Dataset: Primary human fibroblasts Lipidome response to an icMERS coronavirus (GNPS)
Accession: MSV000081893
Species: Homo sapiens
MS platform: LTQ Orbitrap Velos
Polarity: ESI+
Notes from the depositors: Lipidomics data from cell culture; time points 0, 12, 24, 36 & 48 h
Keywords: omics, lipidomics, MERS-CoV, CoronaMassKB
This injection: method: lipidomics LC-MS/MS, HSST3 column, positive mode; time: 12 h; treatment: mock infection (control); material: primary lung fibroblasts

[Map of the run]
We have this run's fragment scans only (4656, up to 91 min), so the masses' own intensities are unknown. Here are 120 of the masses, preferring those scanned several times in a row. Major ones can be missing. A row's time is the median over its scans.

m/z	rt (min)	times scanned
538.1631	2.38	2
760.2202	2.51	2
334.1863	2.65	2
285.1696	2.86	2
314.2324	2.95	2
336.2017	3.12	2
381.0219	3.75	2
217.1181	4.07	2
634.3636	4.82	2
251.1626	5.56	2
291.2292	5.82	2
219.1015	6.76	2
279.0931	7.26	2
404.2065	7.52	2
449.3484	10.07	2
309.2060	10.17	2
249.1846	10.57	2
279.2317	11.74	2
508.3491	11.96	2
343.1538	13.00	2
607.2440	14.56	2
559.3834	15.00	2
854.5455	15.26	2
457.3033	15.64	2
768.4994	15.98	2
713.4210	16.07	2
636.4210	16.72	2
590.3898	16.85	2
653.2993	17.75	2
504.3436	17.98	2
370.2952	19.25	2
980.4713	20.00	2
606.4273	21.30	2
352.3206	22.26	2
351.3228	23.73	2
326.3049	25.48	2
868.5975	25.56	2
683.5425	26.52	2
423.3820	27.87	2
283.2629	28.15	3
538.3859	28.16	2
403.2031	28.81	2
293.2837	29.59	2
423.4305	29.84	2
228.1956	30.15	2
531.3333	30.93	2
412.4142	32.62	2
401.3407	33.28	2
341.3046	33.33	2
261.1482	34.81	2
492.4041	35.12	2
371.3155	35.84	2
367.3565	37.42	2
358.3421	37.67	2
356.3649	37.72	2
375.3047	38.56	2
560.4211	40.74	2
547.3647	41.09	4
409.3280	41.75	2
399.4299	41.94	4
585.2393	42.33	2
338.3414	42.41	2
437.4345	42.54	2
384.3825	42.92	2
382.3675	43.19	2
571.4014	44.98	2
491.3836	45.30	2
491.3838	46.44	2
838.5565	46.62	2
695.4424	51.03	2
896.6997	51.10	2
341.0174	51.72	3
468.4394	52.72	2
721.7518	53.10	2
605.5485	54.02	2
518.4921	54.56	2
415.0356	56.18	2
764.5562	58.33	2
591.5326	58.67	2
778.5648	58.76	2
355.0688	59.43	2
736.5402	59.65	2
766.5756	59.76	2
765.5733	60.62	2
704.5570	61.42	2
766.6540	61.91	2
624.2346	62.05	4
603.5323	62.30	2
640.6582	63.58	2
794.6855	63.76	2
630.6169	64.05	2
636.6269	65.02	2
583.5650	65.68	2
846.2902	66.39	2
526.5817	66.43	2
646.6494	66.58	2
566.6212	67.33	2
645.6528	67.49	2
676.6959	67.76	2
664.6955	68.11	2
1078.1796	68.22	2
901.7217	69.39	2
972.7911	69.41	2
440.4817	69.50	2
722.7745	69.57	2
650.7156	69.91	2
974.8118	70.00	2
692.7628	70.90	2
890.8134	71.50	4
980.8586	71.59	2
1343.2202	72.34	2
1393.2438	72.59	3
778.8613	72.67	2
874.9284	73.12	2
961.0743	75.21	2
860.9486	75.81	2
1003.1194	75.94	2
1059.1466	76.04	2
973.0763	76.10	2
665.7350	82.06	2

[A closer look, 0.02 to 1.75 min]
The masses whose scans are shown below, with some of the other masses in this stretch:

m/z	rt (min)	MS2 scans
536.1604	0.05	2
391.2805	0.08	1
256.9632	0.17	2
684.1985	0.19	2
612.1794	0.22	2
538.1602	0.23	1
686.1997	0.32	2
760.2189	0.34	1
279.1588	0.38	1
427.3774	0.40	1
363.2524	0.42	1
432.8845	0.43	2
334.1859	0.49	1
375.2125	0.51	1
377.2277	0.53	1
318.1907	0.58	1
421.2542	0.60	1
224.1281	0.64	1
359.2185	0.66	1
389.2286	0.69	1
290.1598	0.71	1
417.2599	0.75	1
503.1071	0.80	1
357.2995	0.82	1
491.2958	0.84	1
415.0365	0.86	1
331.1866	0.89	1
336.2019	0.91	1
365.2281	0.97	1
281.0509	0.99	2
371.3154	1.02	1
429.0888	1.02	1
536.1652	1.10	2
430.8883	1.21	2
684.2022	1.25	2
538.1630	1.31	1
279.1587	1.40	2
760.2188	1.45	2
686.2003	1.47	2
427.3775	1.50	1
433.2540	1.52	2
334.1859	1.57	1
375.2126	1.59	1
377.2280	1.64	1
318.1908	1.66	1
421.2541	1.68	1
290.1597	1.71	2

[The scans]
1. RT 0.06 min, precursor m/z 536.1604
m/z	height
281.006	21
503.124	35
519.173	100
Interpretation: Reads as siloxane background ion. A better scan would help confirm this.

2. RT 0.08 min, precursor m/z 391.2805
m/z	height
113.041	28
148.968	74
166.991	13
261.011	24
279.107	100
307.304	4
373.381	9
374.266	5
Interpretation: Best ion formula, uncertain: C24H39O4+. A better scan would help confirm this. Some main peaks are unassigned, so the spectrum may be mixed.

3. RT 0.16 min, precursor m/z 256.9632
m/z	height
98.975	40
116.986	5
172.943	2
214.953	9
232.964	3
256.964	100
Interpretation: Reads as inorganic or metal-containing ion.

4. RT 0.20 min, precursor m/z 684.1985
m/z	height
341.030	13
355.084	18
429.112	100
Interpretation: Reads as siloxane background ion. A better scan would help confirm this.

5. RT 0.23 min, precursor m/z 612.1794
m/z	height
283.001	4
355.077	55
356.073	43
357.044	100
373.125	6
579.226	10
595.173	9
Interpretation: Reads as siloxane background ion. A better scan would help confirm this.

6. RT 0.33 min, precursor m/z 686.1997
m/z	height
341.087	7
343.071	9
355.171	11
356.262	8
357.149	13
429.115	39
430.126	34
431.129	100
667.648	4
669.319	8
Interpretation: Reads as siloxane background ion. A better scan would help confirm this.

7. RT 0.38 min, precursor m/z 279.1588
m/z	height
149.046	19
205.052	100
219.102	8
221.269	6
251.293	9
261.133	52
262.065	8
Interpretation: The ion is C16H23O4+. A better scan would help confirm this. Some main peaks are unassigned, so the spectrum may be mixed.

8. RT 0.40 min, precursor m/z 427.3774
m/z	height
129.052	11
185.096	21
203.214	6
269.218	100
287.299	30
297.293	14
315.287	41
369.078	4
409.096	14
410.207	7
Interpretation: Best ion formula, uncertain: C26H51O4+. A better scan would help confirm this. Some main peaks are unassigned, so the spectrum may be mixed.

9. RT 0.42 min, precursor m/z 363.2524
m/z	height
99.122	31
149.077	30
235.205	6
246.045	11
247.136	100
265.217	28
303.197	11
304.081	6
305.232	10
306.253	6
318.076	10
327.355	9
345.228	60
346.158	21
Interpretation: Best ion formula, uncertain: C22H35O4+. Some main peaks are unassigned, so the spectrum may be mixed.

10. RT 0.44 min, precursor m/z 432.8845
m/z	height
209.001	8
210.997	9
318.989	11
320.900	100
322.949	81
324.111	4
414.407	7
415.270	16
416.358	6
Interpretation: Reads as inorganic or metal-containing ion. A better scan would help confirm this.

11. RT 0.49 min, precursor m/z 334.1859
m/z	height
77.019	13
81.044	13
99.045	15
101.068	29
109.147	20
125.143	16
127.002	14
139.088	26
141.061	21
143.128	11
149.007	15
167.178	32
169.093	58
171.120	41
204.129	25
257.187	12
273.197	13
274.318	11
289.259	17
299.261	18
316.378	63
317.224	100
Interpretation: By mass alone: 167.178 C12H23+, 143.128 C6H15N4+, 127.002 C5H3O4+, 81.044 C4H5N2+. No formula scored well. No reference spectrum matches.

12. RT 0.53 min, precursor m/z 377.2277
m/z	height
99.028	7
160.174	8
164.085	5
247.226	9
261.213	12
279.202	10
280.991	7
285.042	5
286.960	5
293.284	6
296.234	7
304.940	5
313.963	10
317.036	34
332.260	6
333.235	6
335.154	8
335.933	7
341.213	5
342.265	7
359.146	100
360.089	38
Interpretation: Best ion formula, uncertain: C20H34NaO5+. A better scan would help confirm this. Some main peaks are unassigned, so the spectrum may be mixed.

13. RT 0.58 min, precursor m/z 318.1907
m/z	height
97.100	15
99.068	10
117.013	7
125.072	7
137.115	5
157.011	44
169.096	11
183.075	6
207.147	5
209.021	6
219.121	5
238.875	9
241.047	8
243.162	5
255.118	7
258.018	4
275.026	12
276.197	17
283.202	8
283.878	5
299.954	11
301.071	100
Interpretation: The ion is C15H28NO6+. A better scan would help confirm this. Some main peaks are unassigned, so the spectrum may be mixed.

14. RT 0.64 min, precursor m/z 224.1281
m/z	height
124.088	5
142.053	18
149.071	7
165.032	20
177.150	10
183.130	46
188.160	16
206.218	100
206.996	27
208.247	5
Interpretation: Best ion formula, uncertain: C12H18NO3+. A better scan would help confirm this. Some main peaks are unassigned, so the spectrum may be mixed.

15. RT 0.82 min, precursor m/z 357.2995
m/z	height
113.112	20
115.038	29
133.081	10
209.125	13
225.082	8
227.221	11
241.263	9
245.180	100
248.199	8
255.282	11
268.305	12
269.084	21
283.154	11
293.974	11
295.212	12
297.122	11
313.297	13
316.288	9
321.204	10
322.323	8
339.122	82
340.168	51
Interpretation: Best ion formula, uncertain: C21H41O4+. Some main peaks are unassigned, so the spectrum may be mixed.

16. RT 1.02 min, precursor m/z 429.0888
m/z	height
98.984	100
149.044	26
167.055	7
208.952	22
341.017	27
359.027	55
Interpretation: Reads as siloxane background ion.

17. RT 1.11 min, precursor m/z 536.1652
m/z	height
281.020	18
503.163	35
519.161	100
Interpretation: Reads as siloxane background ion. A better scan would help confirm this.

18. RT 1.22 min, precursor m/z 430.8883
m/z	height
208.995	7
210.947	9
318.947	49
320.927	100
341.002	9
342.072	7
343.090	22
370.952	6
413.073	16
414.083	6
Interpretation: Reads as inorganic or metal-containing ion. A better scan would help confirm this.

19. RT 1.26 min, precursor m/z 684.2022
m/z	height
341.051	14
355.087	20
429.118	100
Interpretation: Reads as siloxane background ion. A better scan would help confirm this.

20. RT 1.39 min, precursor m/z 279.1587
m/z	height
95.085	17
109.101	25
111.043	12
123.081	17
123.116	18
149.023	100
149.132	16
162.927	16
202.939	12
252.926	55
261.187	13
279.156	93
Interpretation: C16H23O4+; most likely C16H22O4 as [M+H]+. No structure assigned.
Peaks:
- 95.085 C7H11+ (loss of C9H12O4)
- 109.101 C8H13+ (loss of C8H10O4)
- 111.043 C6H7O2+ (loss of C10H16O2)
- 123.081 C8H11O+ (loss of C8H12O3)
- 123.116 C9H15+ (loss of C7H8O4)
- 149.023 C8H5O3+ (loss of C8H18O)
- 149.132 C11H17+ (loss of C5H6O4)
- 279.156 C16H23O4+ precursor
Chance of each structure for C16H22O4 [M+H]+:
- 25% Dibutyl phthalate, CCCCOC(=O)c1ccccc1C(=O)OCCCC
- 75% none of these

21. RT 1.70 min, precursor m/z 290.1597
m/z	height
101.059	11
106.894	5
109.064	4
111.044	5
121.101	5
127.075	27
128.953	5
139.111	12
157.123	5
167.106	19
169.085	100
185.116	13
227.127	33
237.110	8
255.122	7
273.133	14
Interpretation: C13H24NO6+; most likely C13H20O6 as [M+NH4]+. No structure assigned.
Peaks:
- 101.059 C5H9O2+ (loss of C8H15NO4)
- 109.064 C7H9O+ (loss of C6H15NO5)
- 111.044 C6H7O2+ (loss of C7H17NO4)
- 121.101 C9H13+ (loss of C4H11NO6)
- 127.075 C7H11O2+ (loss of C6H13NO4)
- 139.111 C9H15O+ (loss of C4H9NO5)
- 157.123 C9H17O2+ (loss of C4H7NO4)
- 167.106 C10H15O2+ (loss of C3H9NO4)
- 169.085 C9H13O3+ (loss of C4H11NO3)
- 185.116 C10H17O3+ (loss of C3H7NO3)
- 227.127 C12H19O4+ (loss of CH5NO2)
- 237.110 C13H17O4+ (loss of 2 H2O + NH3)
- 255.122 C13H19O5+ (loss of H2O + NH3)
- 273.133 C13H21O6+ (loss of NH3)
Chance of each structure for C13H20O6 [M+NH4]+:
- 5% 6,8-dioxotridecanedioic acid, O=C(O)CCCCC(=O)CC(=O)CCCCC(=O)O
- 3% CCC1CC(=O)OC(C)CC(=O)OC(C)CC(=O)O1
- 3% CC(C)(CC(=O)CC(=O)CC(C)(C)C(=O)O)C(=O)O (in silico)
- 89% none of these

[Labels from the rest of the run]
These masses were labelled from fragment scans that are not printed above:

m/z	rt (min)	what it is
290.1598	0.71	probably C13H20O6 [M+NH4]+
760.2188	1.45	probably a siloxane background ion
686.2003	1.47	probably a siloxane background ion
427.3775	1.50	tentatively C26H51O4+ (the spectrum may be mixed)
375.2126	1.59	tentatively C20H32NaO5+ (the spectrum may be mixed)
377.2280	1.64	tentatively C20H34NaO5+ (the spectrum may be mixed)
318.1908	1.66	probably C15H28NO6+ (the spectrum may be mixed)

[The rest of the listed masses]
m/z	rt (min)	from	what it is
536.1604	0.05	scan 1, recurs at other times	probably a siloxane background ion (perhaps background, or a peak's tail)
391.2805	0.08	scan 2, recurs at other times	tentatively C24H39O4+ (the spectrum may be mixed) (perhaps background, or a peak's tail)
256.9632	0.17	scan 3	probably an inorganic or metal-containing ion
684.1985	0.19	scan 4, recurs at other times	probably a siloxane background ion (perhaps background, or a peak's tail)
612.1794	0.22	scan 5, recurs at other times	probably a siloxane background ion (perhaps background, or a peak's tail)
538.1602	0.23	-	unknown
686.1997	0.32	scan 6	probably a siloxane background ion
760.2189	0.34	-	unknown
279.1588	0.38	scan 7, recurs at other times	probably C16H23O4+ (the spectrum may be mixed) (perhaps background, or a peak's tail)
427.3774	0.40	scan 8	tentatively C26H51O4+ (the spectrum may be mixed)
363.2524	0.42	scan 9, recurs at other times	tentatively C22H35O4+ (the spectrum may be mixed) (perhaps background, or a peak's tail)
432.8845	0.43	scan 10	probably an inorganic or metal-containing ion
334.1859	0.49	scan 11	unknown
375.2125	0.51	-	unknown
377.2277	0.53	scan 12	tentatively C20H34NaO5+ (the spectrum may be mixed)
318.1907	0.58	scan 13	probably C15H28NO6+ (the spectrum may be mixed)
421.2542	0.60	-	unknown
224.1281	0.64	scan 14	tentatively C12H18NO3+ (the spectrum may be mixed)
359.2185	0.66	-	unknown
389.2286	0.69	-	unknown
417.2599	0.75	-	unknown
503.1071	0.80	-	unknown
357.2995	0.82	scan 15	tentatively C21H41O4+ (the spectrum may be mixed)
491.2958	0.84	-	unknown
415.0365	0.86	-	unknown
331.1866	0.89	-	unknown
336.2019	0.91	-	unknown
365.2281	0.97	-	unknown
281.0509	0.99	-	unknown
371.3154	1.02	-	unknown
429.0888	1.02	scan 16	probably a siloxane background ion
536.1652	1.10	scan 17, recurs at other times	probably a siloxane background ion (perhaps background, or a peak's tail)
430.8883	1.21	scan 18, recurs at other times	probably an inorganic or metal-containing ion (perhaps background, or a peak's tail)
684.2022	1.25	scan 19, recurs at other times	probably a siloxane background ion (perhaps background, or a peak's tail)
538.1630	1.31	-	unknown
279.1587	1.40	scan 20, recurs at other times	probably C16H22O4 [M+H]+ (perhaps background, or a peak's tail)
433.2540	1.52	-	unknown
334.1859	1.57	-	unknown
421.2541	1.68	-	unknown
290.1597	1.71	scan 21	probably C13H20O6 [M+NH4]+